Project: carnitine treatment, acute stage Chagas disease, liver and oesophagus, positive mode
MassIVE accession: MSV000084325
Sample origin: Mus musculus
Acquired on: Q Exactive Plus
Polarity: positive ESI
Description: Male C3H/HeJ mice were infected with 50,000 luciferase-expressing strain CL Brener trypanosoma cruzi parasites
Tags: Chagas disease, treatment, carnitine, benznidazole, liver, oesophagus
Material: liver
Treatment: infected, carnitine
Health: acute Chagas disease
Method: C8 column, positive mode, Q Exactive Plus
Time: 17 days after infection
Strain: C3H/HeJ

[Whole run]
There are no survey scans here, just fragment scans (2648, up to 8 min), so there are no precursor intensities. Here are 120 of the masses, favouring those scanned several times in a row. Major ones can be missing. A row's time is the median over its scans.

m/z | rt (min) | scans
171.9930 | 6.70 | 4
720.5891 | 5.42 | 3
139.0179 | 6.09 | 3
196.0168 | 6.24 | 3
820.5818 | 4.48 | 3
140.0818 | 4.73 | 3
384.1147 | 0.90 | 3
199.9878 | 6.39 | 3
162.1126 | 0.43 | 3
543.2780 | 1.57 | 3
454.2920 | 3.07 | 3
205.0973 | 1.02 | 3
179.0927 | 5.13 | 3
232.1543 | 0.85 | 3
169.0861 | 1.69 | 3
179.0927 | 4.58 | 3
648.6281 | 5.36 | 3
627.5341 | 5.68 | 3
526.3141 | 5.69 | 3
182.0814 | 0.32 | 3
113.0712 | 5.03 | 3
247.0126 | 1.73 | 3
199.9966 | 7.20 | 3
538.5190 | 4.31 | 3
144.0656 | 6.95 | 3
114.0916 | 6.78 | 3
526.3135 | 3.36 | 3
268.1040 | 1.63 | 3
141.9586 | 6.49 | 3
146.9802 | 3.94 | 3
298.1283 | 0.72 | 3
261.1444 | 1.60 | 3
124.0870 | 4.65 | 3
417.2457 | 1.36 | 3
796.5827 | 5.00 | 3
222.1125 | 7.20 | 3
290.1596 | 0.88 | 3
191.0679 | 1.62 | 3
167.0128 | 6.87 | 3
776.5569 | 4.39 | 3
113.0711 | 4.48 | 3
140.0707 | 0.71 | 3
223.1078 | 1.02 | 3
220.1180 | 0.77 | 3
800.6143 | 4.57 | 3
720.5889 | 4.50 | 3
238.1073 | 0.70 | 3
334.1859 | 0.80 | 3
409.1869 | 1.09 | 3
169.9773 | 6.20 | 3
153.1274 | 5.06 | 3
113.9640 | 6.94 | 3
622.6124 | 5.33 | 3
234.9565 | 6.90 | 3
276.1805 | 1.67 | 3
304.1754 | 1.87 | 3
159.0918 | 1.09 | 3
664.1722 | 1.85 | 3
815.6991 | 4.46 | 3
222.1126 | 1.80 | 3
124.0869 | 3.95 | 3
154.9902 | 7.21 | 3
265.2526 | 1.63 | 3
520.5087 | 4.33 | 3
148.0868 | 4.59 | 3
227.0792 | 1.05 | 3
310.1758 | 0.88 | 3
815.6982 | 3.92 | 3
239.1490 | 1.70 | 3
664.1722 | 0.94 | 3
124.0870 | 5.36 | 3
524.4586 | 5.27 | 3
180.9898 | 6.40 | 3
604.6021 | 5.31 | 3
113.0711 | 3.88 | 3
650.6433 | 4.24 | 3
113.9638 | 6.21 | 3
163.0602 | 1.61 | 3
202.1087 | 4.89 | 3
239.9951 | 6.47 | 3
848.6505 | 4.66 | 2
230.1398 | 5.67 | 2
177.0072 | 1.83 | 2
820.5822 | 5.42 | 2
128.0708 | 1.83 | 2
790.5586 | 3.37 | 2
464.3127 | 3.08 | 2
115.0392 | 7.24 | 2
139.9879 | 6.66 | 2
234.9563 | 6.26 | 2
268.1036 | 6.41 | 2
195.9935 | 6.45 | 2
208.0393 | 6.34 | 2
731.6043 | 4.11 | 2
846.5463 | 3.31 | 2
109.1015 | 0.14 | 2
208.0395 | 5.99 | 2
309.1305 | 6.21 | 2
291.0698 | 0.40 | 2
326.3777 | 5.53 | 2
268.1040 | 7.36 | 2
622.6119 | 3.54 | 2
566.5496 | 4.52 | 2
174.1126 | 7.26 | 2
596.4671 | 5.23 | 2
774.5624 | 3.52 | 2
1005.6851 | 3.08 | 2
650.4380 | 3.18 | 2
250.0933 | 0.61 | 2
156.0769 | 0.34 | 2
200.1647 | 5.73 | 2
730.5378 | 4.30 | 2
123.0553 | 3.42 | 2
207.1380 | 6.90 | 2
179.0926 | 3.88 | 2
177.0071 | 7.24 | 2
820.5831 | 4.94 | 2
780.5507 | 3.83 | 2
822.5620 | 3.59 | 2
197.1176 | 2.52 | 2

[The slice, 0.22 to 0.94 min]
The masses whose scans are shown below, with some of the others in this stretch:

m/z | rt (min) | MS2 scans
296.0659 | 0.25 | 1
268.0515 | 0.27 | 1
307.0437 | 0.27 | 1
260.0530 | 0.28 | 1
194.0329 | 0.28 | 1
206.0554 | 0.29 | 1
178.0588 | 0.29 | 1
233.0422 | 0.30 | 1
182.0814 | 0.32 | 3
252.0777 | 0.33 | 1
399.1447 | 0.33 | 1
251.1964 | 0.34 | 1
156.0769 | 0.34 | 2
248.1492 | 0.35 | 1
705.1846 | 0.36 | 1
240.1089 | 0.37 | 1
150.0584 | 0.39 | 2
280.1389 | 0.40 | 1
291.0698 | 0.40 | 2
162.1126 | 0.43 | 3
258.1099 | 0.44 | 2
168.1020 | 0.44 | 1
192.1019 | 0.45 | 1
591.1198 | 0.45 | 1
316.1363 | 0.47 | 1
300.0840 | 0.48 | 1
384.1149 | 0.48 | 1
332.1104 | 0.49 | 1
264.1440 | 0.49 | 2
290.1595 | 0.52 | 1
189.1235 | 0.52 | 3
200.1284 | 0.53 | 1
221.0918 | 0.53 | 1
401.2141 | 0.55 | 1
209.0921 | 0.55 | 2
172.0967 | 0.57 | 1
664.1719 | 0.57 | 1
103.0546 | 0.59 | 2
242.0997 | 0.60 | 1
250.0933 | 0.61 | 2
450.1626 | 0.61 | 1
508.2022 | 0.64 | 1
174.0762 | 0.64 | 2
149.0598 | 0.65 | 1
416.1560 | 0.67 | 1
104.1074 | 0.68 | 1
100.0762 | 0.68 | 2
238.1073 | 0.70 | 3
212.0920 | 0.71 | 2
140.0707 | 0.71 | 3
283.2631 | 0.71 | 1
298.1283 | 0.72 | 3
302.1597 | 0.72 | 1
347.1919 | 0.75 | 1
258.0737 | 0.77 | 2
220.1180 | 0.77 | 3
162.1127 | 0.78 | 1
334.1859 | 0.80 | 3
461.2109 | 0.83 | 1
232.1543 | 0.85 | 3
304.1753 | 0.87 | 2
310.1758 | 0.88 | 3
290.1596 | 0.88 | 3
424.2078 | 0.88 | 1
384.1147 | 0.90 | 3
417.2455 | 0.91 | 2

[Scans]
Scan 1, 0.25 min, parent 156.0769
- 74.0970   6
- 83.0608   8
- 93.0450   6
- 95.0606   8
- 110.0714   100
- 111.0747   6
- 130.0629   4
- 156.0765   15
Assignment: Putatively histidine (C6H9N3O2, [M+H]+): NC(Cc1cnc[nH]1)C(=O)O.
Peak formulas, by exact mass:
  156.0765 = precursor
  110.0714 = C5H8N3+ histidine immonium
  95.0606 = C5H7N2+ loss of CH3NO2
  93.0450 = C5H5N2+ loss of CH5NO2
  83.0608 = C4H7N2+ (piece *Cc1cnc[nH]1)

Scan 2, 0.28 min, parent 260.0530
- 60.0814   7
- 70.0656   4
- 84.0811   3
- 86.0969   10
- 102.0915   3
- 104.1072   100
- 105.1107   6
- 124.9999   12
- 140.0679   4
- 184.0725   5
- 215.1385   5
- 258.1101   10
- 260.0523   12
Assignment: Formula candidates: C6H15NO8P+, score 0.32. Small ions: 104.1072 C5H14NO+, 60.0814 C3H10N+.

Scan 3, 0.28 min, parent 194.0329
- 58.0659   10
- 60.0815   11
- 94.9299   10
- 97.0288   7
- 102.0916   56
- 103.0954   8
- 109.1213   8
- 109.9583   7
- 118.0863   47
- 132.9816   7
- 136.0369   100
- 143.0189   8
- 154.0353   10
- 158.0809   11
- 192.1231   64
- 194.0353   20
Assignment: Elutes with scan 1, and together they fit one molecule, C6H9N3O2, as [M+H]+ there and [M+K]+ here. That would make the ion C6H9KN3O2+.

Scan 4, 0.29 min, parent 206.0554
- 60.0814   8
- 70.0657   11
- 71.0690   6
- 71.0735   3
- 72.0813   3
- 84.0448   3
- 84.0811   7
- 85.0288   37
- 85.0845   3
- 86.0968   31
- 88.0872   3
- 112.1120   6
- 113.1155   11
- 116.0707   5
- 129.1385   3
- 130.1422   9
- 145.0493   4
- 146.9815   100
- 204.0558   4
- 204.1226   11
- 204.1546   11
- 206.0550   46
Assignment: Tentatively Phosphocholine, C[N+](C)(C)CCOP(=O)([O-])O (C5H14NO4P, [M+Na]+). (p = 0.65).
Ranked candidates for C5H14NO4P [M+Na]+:
  Phosphocholine, C[N+](C)(C)CCOP(=O)([O-])O, p=65%
  none of these, p=35%
Peak formulas, by exact mass:
  206.0550 = precursor
  146.9815 = C2H5NaO4P+ loss of C3H9N
  86.0968 = C5H12N+
  84.0811 = C5H10N+
  70.0657 = C4H8N+
  60.0814 = C3H10N+

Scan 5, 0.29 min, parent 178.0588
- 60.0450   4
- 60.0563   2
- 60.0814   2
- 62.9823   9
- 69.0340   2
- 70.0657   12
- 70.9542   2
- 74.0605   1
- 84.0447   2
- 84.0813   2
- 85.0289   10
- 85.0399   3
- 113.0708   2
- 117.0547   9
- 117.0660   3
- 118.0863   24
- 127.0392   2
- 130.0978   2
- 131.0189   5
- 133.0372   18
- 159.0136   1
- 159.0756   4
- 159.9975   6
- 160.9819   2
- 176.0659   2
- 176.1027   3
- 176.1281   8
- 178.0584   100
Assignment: Comes out with scan 1, and together they fit one molecule, C6H9N3O2, as [M+H]+ there and [M+Na]+ here. So this ion is probably C6H9N3NaO2+.

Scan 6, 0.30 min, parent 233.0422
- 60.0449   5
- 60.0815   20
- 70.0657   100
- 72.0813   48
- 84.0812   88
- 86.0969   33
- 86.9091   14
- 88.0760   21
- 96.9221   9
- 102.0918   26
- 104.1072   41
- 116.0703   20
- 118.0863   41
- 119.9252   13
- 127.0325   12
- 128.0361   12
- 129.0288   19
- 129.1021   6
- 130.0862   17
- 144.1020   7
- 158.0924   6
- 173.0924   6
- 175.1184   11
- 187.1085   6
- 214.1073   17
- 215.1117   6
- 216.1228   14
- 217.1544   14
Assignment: Small ions: 116.0703 C5H10NO2+, 88.0760 C4H10NO+, 84.0812 C5H10N+, 72.0813 C4H10N+, 70.0657 C4H8N+, 60.0449 C2H6NO+.

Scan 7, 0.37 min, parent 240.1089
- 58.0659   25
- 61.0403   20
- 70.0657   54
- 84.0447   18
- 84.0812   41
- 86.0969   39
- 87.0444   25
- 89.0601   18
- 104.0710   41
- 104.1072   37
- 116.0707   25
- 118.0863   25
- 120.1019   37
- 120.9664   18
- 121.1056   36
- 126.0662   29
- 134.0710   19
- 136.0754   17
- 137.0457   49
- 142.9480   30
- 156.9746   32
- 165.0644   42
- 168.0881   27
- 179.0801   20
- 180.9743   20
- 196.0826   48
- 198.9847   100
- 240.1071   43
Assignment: Best ion formula, uncertain: C9H14N5O3+. A better scan would help confirm this. (p = 0.89).
Peak formulas, by exact mass:
  240.1071 = precursor
  196.0826 = C7H10N5O2+ loss of C2H4O
  179.0801 = C7H9N5O+•
  168.0881 = C6H10N5O+ loss of C3H4O2
  165.0644 = C6H7N5O+•
  137.0457 = C5H5N4O+
  134.0710 = C7H8N3+
  126.0662 = C5H8N3O+
  118.0863 = C5H12NO2+
  116.0707 = C5H10NO2+
  104.0710 = C4H10NO2+
  89.0601 = C4H9O2+
  87.0444 = C4H7O2+
  86.0969 = C5H12N+
  84.0812 = C5H10N+
  84.0447 = C4H6NO+
  70.0657 = C4H8N+
  58.0659 = C3H8N+

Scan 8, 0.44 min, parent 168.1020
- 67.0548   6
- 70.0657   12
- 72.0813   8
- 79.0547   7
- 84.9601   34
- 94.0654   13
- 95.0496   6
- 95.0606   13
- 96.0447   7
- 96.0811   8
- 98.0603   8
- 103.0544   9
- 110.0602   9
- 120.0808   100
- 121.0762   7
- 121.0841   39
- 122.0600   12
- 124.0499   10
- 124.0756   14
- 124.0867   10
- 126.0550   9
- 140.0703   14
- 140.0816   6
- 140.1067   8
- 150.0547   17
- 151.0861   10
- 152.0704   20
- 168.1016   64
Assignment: Likely formula C9H13NO2 ([M+H]+, ion C9H14NO2+). (p = 0.85).
Ranked candidates for C9H15NO3 [M+H-H2O]+:
  Ecgonine, CN1C2CCC1C(C(=O)O)C(O)C2, p=14%
  none of these, p=86%
Peak formulas, by exact mass:
  168.1016 = precursor
  152.0704 = C8H10NO2+ loss of CH4
  140.1067 = C8H14NO+ loss of CO
  140.0703 = C7H10NO2+ loss of C2H4
  126.0550 = C6H8NO2+ loss of C3H6
  124.0756 = C7H10NO+ loss of C2H4O
  122.0600 = C7H8NO+ loss of C2H6O
  120.0808 = C8H10N+ loss of CH4O2
  110.0602 = C6H8NO+ loss of C3H6O
  103.0544 = C8H7+
  98.0603 = C5H8NO+ loss of C4H6O
  96.0811 = C6H10N+ loss of C3H4O2
  96.0447 = C5H6NO+ loss of C4H8O
  95.0496 = C6H7O+ loss of C3H7NO
  94.0654 = C6H8N+ loss of C3H6O2
  79.0547 = C6H7+ loss of C3H7NO2
  72.0813 = C4H10N+ loss of C5H4O2
  70.0657 = C4H8N+ loss of C5H6O2
  67.0548 = C5H7+

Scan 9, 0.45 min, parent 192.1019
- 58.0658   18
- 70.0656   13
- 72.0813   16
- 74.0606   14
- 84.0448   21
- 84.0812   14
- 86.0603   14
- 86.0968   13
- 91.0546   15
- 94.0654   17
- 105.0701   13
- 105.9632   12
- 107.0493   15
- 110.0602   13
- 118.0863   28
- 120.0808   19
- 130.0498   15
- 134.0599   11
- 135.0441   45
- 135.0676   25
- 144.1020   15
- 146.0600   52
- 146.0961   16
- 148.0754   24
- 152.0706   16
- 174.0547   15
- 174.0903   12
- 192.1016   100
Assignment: Ion formula C11H14NO2+; adduct and structure open. (p = 0.95).
Peak formulas, by exact mass:
  192.1016 = precursor
  152.0706 = C8H10NO2+ loss of C3H4
  148.0754 = C9H10NO+ loss of C2H4O
  146.0961 = C10H12N+ loss of CH2O2
  146.0600 = C9H8NO+ loss of C2H6O
  135.0676 = C8H9NO+•
  135.0441 = C8H7O2+ loss of C3H7N
  134.0599 = C8H8NO+ loss of C3H6O
  120.0808 = C8H10N+ loss of C3H4O2
  110.0602 = C6H8NO+ loss of C5H6O
  107.0493 = C7H7O+ loss of C4H7NO
  105.0701 = C8H9+ loss of C3H5NO2
  94.0654 = C6H8N+ loss of C5H6O2
  91.0546 = C7H7+
  86.0603 = C4H8NO+
  84.0812 = C5H10N+
  84.0448 = C4H6NO+
  74.0606 = C3H8NO+
  72.0813 = C4H10N+
  70.0656 = C4H8N+
  58.0658 = C3H8N+

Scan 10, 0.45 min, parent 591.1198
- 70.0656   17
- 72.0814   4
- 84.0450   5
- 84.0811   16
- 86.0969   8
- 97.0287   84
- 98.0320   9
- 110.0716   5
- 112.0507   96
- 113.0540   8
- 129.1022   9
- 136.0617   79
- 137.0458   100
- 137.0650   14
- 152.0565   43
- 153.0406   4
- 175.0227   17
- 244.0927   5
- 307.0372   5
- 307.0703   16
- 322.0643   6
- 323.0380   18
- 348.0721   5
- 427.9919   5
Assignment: Best ion formula, uncertain: C16H29N6O14P2+. (p = 0.59).
Peak formulas, by exact mass:
  244.0927 = C9H14N3O5+
  175.0227 = C4H5N3O5+•
  137.0458 = C5H5N4O+
  129.1022 = C6H13N2O+
  112.0507 = C4H6N3O+
  110.0716 = C5H8N3+
  97.0287 = C5H5O2+
  86.0969 = C5H12N+
  84.0811 = C5H10N+
  84.0450 = C4H6NO+
  72.0814 = C4H10N+
  70.0656 = C4H8N+

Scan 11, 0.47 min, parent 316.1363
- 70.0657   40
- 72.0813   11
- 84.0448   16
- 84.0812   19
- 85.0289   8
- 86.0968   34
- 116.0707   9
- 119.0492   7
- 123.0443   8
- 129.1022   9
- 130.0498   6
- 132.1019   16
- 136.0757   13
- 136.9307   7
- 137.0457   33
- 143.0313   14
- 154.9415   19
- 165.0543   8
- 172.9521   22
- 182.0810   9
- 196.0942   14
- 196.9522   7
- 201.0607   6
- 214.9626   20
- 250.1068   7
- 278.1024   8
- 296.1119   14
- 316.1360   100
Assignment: Likely formula C12H23NO7 ([M+Na]+, ion C12H23NNaO7+). (p = 0.80).
Ranked candidates for C12H23NO7 [M+Na]+:
  CC(C)CC(NC(C=O)C(O)C(O)C(O)CO)C(=O)O, p=27%
  CCC(C)C(NC(C=O)C(O)C(O)C(O)CO)C(=O)O (in silico), p=6%
  none of these, p=67%
Peak formulas, by exact mass:
  316.1360 = precursor
  196.0942 = C8H15NNaO3+
  182.0810 = C9H12NO3+
  165.0543 = C9H9O3+
  143.0313 = C4H8NaO4+
  137.0457 = C4H9O5+
  136.0757 = C8H10NO+
  132.1019 = C6H14NO2+
  130.0498 = C5H8NO3+
  123.0443 = C7H7O2+
  119.0492 = C8H7O+
  116.0707 = C5H10NO2+
  86.0968 = C5H12N+
  85.0289 = C4H5O2+
  84.0812 = C5H10N+
  84.0448 = C4H6NO+
  72.0813 = C4H10N+
  70.0657 = C4H8N+

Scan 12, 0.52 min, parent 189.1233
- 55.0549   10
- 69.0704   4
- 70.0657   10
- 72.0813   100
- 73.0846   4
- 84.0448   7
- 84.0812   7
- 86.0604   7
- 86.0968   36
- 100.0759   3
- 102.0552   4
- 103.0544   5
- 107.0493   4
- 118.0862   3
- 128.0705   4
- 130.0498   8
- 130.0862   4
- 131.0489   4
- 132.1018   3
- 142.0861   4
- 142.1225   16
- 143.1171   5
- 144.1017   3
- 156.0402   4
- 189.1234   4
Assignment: Likely formula C8H16N2O3 ([M+H]+, ion C8H17N2O3+). (p = 0.95).
Ranked candidates for C8H16N2O3 [M+H]+:
  Val-L-Ala, CC(NC(=O)C(N)C(C)C)C(=O)O, p=6%
  Ala-Val, CC(N)C(=O)NC(C(=O)O)C(C)C, p=5%
  none of these, p=89%
Peak formulas, by exact mass:
  189.1234 = precursor
  130.0498 = C5H8NO3+ loss of C3H9N
  128.0705 = C6H10NO2+ loss of C2H7NO
  107.0493 = C7H7O+
  86.0968 = C5H12N+
  86.0604 = C4H8NO+
  84.0812 = C5H10N+
  84.0448 = C4H6NO+
  72.0813 = C4H10N+
  70.0657 = C4H8N+
  69.0704 = C5H9+
  55.0549 = C4H7+

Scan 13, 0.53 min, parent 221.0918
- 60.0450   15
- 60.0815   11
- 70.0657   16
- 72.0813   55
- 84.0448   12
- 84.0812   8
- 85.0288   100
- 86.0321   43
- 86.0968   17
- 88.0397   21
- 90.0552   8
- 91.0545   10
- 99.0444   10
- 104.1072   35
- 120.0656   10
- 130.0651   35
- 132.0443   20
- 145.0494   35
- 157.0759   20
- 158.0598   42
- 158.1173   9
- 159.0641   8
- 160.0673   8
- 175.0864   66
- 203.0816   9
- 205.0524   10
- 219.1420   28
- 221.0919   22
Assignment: Best ion formula, uncertain: C11H13N2O3+. (p = 0.88).
Ranked candidates for C11H12N2O3 [M+H]+:
  Oxindolylalanine, NC(CC1C(=O)Nc2ccccc21)C(=O)O, p=16%
  CC(O)C1NC(=O)c2ccccc2NC1=O (in silico), p=3%
  none of these, p=81%
Peak formulas, by exact mass:
  221.0919 = precursor
  203.0816 = C11H11N2O2+ loss of H2O
  175.0864 = C10H11N2O+ loss of CH2O2
  158.0598 = C10H8NO+ loss of CH5NO2
  157.0759 = C10H9N2+ loss of CH2O2 + H2O
  132.0443 = C8H6NO+ loss of C3H7NO2
  130.0651 = C9H8N+ loss of C2H5NO3
  99.0444 = C5H7O2+
  91.0545 = C7H7+
  90.0552 = C3H8NO2+
  88.0397 = C3H6NO2+
  85.0288 = C4H5O2+
  84.0812 = C5H10N+
  84.0448 = C4H6NO+
  70.0657 = C4H8N+
  60.0450 = C2H6NO+

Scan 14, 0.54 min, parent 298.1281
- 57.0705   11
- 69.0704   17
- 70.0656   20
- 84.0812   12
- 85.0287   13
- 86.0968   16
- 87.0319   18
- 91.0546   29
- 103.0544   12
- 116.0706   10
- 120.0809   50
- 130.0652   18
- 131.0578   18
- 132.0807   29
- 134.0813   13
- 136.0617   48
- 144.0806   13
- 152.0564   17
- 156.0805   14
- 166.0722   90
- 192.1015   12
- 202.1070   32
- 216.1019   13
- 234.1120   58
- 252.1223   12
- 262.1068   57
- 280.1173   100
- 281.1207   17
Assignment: Likely formula C14H19NO6 ([M+H]+, ion C14H20NO6+). (p = 0.93).
Ranked candidates for C14H19NO6 [M+H]+:
  O=C(O)C(Cc1ccccc1)NCC(=O)C(O)C(O)CO, p=17%
  O=C(O)C(Cc1ccccc1)NCC1(O)OCC(O)C1O, p=14%
  none of these, p=69%
Peak formulas, by exact mass:
  280.1173 = C14H18NO5+ loss of H2O
  262.1068 = C14H16NO4+ loss of 2 H2O
  252.1223 = C13H18NO4+ loss of CH2O2
  234.1120 = C13H16NO3+ loss of CH2O2 + H2O
  216.1019 = C13H14NO2+
  202.1070 = C9H16NO4+ loss of C5H4O2
  192.1015 = C11H14NO2+
  166.0722 = C5H12NO5+
  156.0805 = C11H10N+
  152.0564 = C4H10NO5+
  144.0806 = C10H10N+
  136.0617 = C4H10NO4+
  134.0813 = C5H12NO3+
  132.0807 = C9H10N+
  130.0652 = C9H8N+
  120.0809 = C8H10N+
  116.0706 = C5H10NO2+
  103.0544 = C8H7+
  91.0546 = C7H7+
  86.0968 = C5H12N+
  85.0287 = C4H5O2+
  84.0812 = C5H10N+
  70.0656 = C4H8N+
  69.0704 = C5H9+
  57.0705 = C4H9+

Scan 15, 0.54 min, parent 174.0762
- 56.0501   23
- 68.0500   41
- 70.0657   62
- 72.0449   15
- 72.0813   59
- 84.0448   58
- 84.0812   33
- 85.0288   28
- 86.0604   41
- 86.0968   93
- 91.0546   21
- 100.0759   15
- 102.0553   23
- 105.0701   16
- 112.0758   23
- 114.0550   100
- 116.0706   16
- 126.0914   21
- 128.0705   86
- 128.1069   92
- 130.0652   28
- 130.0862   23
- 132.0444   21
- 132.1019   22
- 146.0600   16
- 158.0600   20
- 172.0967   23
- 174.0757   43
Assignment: Ion formula C7H12NO4+; adduct and structure open. (p = 0.99).
Peak formulas, by exact mass:
  174.0757 = precursor
  130.0862 = C6H12NO2+ loss of CO2
  128.0705 = C6H10NO2+ loss of CH2O2
  116.0706 = C5H10NO2+ loss of C2H2O2
  114.0550 = C5H8NO2+ loss of C2H4O2
  112.0758 = C6H10NO+ loss of CH2O3
  102.0553 = C4H8NO2+ loss of C3H4O2
  100.0759 = C5H10NO+ loss of C2H2O3
  86.0968 = C5H12N+ loss of C2O4
  86.0604 = C4H8NO+ loss of C3H4O3
  85.0288 = C4H5O2+ loss of C3H7NO2
  84.0812 = C5H10N+ loss of C2H2O4
  84.0448 = C4H6NO+ loss of C3H6O3
  72.0813 = C4H10N+
  72.0449 = C3H6NO+
  70.0657 = C4H8N+
  68.0500 = C4H6N+
  56.0501 = C3H6N+

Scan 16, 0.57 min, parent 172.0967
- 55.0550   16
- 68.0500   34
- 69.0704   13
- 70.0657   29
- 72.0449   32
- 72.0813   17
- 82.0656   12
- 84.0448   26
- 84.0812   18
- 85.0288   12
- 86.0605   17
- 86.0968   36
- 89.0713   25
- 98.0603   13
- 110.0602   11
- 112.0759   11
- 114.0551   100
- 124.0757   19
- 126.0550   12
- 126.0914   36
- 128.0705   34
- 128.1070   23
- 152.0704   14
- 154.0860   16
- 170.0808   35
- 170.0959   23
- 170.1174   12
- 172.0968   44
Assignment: Ion formula C8H14NO3+; adduct and structure open. (p = 0.99).
Peak formulas, by exact mass:
  172.0968 = precursor
  154.0860 = C8H12NO2+ loss of H2O
  128.1070 = C7H14NO+ loss of CO2
  128.0705 = C6H10NO2+ loss of C2H4O
  126.0914 = C7H12NO+ loss of CH2O2
  126.0550 = C6H8NO2+ loss of C2H6O
  124.0757 = C7H10NO+ loss of CH4O2
  114.0551 = C5H8NO2+ loss of C3H6O
  112.0759 = C6H10NO+ loss of C2H4O2
  110.0602 = C6H8NO+ loss of C2H6O2
  98.0603 = C5H8NO+ loss of C3H6O2
  86.0968 = C5H12N+ loss of C3H2O3
  86.0605 = C4H8NO+ loss of C4H6O2
  85.0288 = C4H5O2+ loss of C4H9NO
  84.0812 = C5H10N+ loss of C3H4O3
  84.0448 = C4H6NO+ loss of C4H8O2
  82.0656 = C5H8N+ loss of C3H6O3
  72.0813 = C4H10N+
  72.0449 = C3H6NO+
  70.0657 = C4H8N+
  69.0704 = C5H9+
  68.0500 = C4H6N+
  55.0550 = C4H7+

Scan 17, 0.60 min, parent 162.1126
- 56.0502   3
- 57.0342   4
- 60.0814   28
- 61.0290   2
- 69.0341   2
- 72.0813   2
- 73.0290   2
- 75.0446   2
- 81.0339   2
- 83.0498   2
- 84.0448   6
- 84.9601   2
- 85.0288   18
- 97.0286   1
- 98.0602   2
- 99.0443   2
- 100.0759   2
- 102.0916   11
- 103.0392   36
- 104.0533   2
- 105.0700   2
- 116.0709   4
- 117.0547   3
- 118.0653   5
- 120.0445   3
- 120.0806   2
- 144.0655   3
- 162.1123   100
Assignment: Ion formula C7H16NO3+; adduct and structure open. (p = 1.00).
Peak formulas, by exact mass:
  162.1123 = precursor
  117.0547 = C5H9O3+ loss of C2H7N
  116.0709 = C5H10NO2+ loss of C2H6O
  103.0392 = C4H7O3+ loss of C3H9N
  102.0916 = C5H12NO+ loss of C2H4O2
  100.0759 = C5H10NO+ loss of C2H6O2
  99.0443 = C5H7O2+
  98.0602 = C5H8NO+
  85.0288 = C4H5O2+
  84.0448 = C4H6NO+
  83.0498 = C5H7O+
  81.0339 = C5H5O+
  75.0446 = C3H7O2+ loss of C4H9NO
  73.0290 = C3H5O2+ loss of C4H11NO
  72.0813 = C4H10N+ loss of C3H6O3
  69.0341 = C4H5O+
  61.0290 = C2H5O2+
  60.0814 = C3H10N+
  57.0342 = C3H5O+
  56.0502 = C3H6N+

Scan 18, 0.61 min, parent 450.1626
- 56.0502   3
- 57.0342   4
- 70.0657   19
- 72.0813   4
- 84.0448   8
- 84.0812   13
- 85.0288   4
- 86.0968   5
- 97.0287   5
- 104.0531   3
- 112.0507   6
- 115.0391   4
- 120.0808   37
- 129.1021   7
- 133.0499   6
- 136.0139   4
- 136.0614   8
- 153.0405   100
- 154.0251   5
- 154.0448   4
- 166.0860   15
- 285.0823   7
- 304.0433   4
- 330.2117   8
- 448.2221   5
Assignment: Small ions: 120.0808 C8H10N+, 112.0507 C4H6N3O+, 86.0968 C5H12N+, 84.0812 C5H10N+, 84.0448 C4H6NO+, 70.0657 C4H8N+.

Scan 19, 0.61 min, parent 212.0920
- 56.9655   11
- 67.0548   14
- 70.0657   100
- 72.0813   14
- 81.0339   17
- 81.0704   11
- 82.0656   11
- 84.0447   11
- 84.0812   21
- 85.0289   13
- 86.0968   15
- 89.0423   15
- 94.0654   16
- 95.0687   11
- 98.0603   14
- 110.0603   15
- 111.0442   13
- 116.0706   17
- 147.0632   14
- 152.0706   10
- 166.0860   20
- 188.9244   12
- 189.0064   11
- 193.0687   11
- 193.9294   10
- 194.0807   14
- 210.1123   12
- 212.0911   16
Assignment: Ion formula C10H14NO4+; adduct and structure open. (p = 0.97).
Peak formulas, by exact mass:
  212.0911 = precursor
  194.0807 = C10H12NO3+ loss of H2O
  166.0860 = C9H12NO2+ loss of CH2O2
  152.0706 = C8H10NO2+ loss of C2H4O2
  116.0706 = C5H10NO2+ loss of C5H4O2
  111.0442 = C6H7O2+
  110.0603 = C6H8NO+
  98.0603 = C5H8NO+
  94.0654 = C6H8N+
  85.0289 = C4H5O2+
  84.0812 = C5H10N+
  84.0447 = C4H6NO+
  82.0656 = C5H8N+
  81.0704 = C6H9+
  81.0339 = C5H5O+
  72.0813 = C4H10N+
  70.0657 = C4H8N+
  67.0548 = C5H7+

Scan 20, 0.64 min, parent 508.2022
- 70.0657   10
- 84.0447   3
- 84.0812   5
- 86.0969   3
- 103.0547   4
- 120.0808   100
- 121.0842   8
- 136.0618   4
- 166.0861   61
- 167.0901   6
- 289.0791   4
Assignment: Best ion formula, uncertain: C21H34NO13+. This ion alone may not settle the call. (p = 0.74).
Peak formulas, by exact mass:
  166.0861 = C9H12NO2+
  120.0808 = C8H10N+
  103.0547 = C8H7+
  84.0812 = C5H10N+
  70.0657 = C4H8N+

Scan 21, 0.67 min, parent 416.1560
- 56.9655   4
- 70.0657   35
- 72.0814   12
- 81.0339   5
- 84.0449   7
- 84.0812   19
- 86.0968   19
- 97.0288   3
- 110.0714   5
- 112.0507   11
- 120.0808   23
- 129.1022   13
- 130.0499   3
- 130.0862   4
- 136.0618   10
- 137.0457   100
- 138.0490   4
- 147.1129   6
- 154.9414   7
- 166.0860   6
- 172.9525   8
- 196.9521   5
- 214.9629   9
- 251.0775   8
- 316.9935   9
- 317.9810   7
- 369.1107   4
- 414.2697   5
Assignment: Best ion formula, uncertain: C19H22N5O6+. (p = 0.55).
Ranked candidates for C19H21N5O6 [M+H]+:
  NC(Cc1ccccc1)C(=O)OCC1OC(n2cnc3c(=O)[nH]cnc32)C(O)C1O, p=35%
  none of these, p=65%
Peak formulas, by exact mass:
  251.0775 = C10H11N4O4+
  166.0860 = C9H12NO2+
  147.1129 = C6H15N2O2+
  136.0618 = C5H6N5+
  130.0862 = C6H12NO2+
  129.1022 = C6H13N2O+
  120.0808 = C8H10N+
  112.0507 = C4H6N3O+
  110.0714 = C5H8N3+
  86.0968 = C5H12N+
  84.0812 = C5H10N+
  84.0449 = C4H6NO+
  81.0339 = C5H5O+
  72.0814 = C4H10N+
  70.0657 = C4H8N+

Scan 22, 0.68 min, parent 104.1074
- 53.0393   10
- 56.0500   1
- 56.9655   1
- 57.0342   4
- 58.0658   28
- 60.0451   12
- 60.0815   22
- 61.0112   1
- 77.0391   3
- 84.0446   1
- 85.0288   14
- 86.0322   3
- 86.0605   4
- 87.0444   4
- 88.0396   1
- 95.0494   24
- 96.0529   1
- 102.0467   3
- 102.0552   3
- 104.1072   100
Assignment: C5H14NO, seen as [M]+; assigned to Choline, C[N+](C)(C)CCO. (p = 0.91).
Ranked candidates for C5H14NO [M]+:
  Choline, C[N+](C)(C)CCO, p=91%
  none of these, p=9%
Peak formulas, by exact mass:
  104.1072 = precursor
  60.0815 = C3H10N+ protonated trimethylamine
  60.0451 = C2H6NO+ loss of C3H8
  58.0658 = C3H8N+ dimethyliminium
  57.0342 = C3H5O+
  56.0500 = C3H6N+
  53.0393 = C4H5+

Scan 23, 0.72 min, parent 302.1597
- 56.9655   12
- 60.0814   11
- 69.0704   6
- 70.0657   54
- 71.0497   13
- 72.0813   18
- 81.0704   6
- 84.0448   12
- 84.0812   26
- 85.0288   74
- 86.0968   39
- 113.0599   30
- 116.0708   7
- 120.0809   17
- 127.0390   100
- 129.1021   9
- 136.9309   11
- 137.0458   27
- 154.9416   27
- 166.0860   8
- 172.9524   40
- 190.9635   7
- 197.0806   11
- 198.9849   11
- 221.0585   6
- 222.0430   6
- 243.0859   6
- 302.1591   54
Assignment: CAR 7:2;O2, C14H23NO6, [M+H]+; acylcarnitine by its class-specific fragments.
Peak formulas, by exact mass:
  302.1591 = precursor
  243.0859 = C11H15O6+ loss of C3H9N
  197.0806 = C10H13O4+
  166.0860 = C9H12NO2+
  127.0390 = C6H7O3+
  120.0809 = C8H10N+
  116.0708 = C5H10NO2+
  113.0599 = C6H9O2+
  86.0968 = C5H12N+
  85.0288 = C4H5O2+
  84.0812 = C5H10N+
  84.0448 = C4H6NO+
  81.0704 = C6H9+
  72.0813 = C4H10N+
  71.0497 = C4H7O+
  70.0657 = C4H8N+
  69.0704 = C5H9+
  60.0814 = C3H10N+

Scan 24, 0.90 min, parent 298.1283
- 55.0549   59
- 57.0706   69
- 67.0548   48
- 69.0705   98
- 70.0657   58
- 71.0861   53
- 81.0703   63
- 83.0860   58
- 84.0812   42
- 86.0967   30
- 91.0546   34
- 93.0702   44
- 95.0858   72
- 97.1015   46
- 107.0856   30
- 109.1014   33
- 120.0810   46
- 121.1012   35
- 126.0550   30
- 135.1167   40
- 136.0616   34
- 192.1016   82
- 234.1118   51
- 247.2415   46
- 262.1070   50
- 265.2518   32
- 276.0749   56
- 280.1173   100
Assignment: Likely formula C14H19NO6 ([M+H]+, ion C14H20NO6+). A better scan would help confirm this. (p = 0.85).
Peak formulas, by exact mass:
  280.1173 = C14H18NO5+ loss of H2O
  262.1070 = C14H16NO4+ loss of 2 H2O
  234.1118 = C13H16NO3+ loss of CH2O2 + H2O
  192.1016 = C11H14NO2+
  136.0616 = C4H10NO4+
  135.1167 = C10H15+
  126.0550 = C6H8NO2+
  121.1012 = C9H13+
  120.0810 = C8H10N+
  109.1014 = C8H13+
  107.0856 = C8H11+
  97.1015 = C7H13+
  95.0858 = C7H11+
  93.0702 = C7H9+
  91.0546 = C7H7+
  86.0967 = C5H12N+
  84.0812 = C5H10N+
  83.0860 = C6H11+
  81.0703 = C6H9+
  71.0861 = C5H11+
  70.0657 = C4H8N+
  69.0705 = C5H9+
  67.0548 = C5H7+
  57.0706 = C4H9+
  55.0549 = C4H7+

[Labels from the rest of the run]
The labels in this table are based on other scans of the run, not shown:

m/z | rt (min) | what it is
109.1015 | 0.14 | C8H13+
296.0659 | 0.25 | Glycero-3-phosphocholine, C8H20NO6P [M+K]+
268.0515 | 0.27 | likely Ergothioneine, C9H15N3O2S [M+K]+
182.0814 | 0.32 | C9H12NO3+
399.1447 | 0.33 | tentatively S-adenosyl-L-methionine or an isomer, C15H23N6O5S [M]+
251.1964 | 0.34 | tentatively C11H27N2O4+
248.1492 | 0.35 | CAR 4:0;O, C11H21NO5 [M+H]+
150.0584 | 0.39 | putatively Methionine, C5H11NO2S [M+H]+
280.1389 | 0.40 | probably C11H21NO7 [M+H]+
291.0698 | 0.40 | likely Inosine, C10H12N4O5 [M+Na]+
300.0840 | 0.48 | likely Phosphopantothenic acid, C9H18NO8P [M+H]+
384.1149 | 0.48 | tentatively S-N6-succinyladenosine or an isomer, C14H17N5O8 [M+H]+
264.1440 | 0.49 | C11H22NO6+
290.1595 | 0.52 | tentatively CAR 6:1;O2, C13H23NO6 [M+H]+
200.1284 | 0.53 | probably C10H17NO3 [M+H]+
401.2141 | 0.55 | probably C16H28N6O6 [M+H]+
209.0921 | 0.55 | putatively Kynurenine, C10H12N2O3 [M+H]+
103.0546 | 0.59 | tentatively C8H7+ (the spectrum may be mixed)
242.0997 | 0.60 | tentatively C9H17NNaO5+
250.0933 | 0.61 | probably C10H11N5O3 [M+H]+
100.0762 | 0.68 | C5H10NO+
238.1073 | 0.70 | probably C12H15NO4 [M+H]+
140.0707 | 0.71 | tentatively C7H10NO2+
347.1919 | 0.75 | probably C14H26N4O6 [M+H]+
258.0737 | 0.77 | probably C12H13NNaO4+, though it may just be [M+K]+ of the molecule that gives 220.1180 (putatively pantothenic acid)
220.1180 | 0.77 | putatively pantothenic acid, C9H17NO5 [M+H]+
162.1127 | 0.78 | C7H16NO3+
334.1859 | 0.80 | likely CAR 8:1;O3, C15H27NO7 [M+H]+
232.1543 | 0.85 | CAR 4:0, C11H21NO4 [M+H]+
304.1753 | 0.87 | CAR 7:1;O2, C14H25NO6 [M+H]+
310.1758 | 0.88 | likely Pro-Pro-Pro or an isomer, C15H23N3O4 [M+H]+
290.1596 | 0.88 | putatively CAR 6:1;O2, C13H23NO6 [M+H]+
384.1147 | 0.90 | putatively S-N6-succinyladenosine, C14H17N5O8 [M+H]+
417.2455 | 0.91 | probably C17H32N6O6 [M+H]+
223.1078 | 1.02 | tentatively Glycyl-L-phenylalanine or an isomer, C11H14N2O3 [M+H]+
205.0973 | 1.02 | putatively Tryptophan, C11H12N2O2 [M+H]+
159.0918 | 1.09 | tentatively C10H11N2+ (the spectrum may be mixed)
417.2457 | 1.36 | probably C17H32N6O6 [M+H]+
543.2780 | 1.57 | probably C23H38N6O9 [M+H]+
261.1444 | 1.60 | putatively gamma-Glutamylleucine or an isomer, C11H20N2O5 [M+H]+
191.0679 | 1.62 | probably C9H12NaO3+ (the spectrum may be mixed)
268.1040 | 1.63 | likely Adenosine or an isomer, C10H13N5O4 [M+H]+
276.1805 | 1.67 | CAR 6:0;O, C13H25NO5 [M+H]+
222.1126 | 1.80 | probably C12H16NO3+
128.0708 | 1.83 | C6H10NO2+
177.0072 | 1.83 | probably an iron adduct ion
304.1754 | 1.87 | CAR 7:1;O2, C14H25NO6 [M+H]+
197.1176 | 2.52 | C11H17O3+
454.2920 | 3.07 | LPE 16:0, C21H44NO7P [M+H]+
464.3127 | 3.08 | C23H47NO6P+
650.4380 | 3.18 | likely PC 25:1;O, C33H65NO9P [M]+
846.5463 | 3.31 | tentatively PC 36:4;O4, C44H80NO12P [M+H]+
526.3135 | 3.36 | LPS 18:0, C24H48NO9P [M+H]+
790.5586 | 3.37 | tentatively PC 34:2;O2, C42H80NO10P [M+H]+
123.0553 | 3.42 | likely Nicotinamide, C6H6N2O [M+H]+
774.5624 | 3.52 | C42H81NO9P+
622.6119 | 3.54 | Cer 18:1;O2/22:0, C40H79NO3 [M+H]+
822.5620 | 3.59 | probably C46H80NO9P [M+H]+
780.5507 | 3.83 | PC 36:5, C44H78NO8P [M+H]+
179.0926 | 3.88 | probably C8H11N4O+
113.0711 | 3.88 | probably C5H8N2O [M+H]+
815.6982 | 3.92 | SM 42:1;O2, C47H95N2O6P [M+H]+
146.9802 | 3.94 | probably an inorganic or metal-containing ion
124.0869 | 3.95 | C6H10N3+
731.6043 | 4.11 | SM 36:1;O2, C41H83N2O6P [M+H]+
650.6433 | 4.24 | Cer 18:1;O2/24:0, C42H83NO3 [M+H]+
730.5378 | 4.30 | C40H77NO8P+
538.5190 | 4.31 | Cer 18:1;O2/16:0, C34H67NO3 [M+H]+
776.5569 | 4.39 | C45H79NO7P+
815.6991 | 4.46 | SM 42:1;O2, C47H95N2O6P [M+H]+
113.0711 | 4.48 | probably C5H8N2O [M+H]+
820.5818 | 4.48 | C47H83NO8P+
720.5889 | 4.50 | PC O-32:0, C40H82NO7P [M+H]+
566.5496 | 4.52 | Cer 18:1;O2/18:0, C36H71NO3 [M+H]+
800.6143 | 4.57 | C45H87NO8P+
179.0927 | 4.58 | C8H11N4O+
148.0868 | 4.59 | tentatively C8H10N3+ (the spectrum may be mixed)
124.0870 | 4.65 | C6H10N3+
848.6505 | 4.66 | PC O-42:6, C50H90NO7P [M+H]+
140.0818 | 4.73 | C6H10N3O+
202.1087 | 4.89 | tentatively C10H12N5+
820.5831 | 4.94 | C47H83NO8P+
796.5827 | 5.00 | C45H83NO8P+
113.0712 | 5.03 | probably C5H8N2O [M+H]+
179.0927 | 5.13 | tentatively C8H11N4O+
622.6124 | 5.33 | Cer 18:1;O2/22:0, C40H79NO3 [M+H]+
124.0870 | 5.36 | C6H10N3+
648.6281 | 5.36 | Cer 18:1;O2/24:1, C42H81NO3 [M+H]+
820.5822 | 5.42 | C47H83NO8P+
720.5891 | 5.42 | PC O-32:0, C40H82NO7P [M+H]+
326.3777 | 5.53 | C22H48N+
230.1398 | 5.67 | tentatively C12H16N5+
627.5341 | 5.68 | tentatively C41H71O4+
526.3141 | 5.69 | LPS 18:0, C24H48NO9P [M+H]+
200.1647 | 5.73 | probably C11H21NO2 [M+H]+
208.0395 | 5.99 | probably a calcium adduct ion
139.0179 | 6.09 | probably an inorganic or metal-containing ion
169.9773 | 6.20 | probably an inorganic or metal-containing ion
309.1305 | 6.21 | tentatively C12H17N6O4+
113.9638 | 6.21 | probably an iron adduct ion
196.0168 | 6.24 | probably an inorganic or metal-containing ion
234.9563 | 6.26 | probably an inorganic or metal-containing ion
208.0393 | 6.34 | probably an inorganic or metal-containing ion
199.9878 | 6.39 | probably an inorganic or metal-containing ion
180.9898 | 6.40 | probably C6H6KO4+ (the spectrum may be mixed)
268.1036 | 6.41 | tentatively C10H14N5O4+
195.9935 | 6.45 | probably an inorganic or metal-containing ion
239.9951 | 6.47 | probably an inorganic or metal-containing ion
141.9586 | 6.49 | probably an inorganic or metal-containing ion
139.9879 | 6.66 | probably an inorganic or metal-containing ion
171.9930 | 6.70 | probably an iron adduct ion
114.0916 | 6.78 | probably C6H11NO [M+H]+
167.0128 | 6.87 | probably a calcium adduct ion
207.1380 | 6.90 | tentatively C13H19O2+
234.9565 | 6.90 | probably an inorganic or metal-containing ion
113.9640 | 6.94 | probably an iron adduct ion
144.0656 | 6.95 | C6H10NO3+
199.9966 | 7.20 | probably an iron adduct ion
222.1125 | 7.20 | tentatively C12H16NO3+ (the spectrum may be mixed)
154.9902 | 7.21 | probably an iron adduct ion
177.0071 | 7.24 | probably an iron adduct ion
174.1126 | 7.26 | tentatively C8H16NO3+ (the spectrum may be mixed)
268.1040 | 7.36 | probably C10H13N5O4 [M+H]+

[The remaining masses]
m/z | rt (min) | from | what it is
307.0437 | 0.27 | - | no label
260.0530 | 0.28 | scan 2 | no label
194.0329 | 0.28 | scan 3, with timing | probably [M+K]+ of the molecule that gives 156.0769 (putatively histidine)
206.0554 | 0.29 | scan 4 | tentatively Phosphocholine, C5H14NO4P [M+Na]+
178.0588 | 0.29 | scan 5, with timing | probably [M+Na]+ of the molecule that gives 156.0769 (putatively histidine)
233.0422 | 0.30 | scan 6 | no label
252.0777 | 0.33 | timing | probably [M+Na]+ of the molecule that gives 268.0515 (likely Ergothioneine)
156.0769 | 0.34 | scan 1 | putatively histidine, C6H9N3O2 [M+H]+
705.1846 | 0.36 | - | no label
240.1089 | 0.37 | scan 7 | tentatively C9H14N5O3+
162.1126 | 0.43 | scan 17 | C7H16NO3+
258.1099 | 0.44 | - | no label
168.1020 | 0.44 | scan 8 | probably C9H13NO2 [M+H]+
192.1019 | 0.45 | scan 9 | C11H14NO2+
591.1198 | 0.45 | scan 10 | tentatively C16H29N6O14P2+
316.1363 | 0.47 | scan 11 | probably C12H23NO7 [M+Na]+
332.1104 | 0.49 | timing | probably [M+K]+ of the molecule that gives 316.1363 (C12H23NO7)
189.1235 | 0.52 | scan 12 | probably C8H16N2O3 [M+H]+
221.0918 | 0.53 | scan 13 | tentatively C11H13N2O3+
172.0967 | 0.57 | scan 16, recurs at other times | C8H14NO3+ (perhaps background, or a peak's tail)
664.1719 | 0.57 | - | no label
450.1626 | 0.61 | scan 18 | no label
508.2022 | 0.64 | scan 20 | tentatively C21H34NO13+
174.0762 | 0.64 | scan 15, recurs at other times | C7H12NO4+ (perhaps background, or a peak's tail)
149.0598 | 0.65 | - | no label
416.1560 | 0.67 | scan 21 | tentatively C19H22N5O6+
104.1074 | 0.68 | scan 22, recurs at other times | Choline, C5H14NO [M]+ (perhaps background, or a peak's tail)
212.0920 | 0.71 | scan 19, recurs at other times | C10H14NO4+ (perhaps background, or a peak's tail)
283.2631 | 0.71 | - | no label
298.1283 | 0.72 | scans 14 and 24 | probably C14H19NO6 [M+H]+
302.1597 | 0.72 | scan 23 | CAR 7:2;O2, C14H23NO6 [M+H]+
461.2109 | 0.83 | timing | probably [2M+Na]+ of the molecule that gives 220.1180 (putatively pantothenic acid)
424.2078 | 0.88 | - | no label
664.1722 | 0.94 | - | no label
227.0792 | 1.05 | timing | probably [M+Na]+ of the molecule that gives 205.0973 (putatively Tryptophan)
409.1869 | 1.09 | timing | probably [2M+H]+ of the molecule that gives 205.0973 (putatively Tryptophan)
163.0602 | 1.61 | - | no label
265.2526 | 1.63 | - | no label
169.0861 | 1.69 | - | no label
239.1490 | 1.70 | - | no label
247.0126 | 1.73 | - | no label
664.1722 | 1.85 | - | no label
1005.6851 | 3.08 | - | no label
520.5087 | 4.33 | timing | probably [M+H-H2O]+ of the molecule that gives 538.5190 (Cer 18:1;O2/16:0)
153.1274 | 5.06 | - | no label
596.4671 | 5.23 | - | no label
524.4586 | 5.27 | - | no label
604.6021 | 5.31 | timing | probably [M+H-H2O]+ of the molecule that gives 622.6124 (Cer 18:1;O2/22:0)
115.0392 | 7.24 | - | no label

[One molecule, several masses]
- At 0.27 min, 2 masses probably come from one molecule, likely Ergothioneine (C9H15N3O2S): 268.0515 [M+K]+ and 252.0777 [M+Na]+.
- At 0.34 min, 3 masses probably come from one molecule, putatively histidine (C6H9N3O2): 156.0769 [M+H]+, 178.0588 [M+Na]+ and 194.0329 [M+K]+.
- At 0.47 min, 2 masses probably come from one molecule, C12H23NO7: 316.1363 [M+Na]+ and 332.1104 [M+K]+.
- At 0.77 min, 2 masses probably come from one molecule, putatively pantothenic acid (C9H17NO5): 220.1180 [M+H]+ and 461.2109 [2M+Na]+.
- At 1.02 min, 3 masses probably come from one molecule, putatively Tryptophan (C11H12N2O2): 205.0973 [M+H]+, 227.0792 [M+Na]+ and 409.1869 [2M+H]+.
- At 4.31 min, 2 masses probably come from one molecule, Cer 18:1;O2/16:0 (C34H67NO3): 538.5190 [M+H]+ and 520.5087 [M+H-H2O]+.
- At 5.33 min, 2 masses probably come from one molecule, Cer 18:1;O2/22:0 (C40H79NO3): 622.6124 [M+H]+ and 604.6021 [M+H-H2O]+.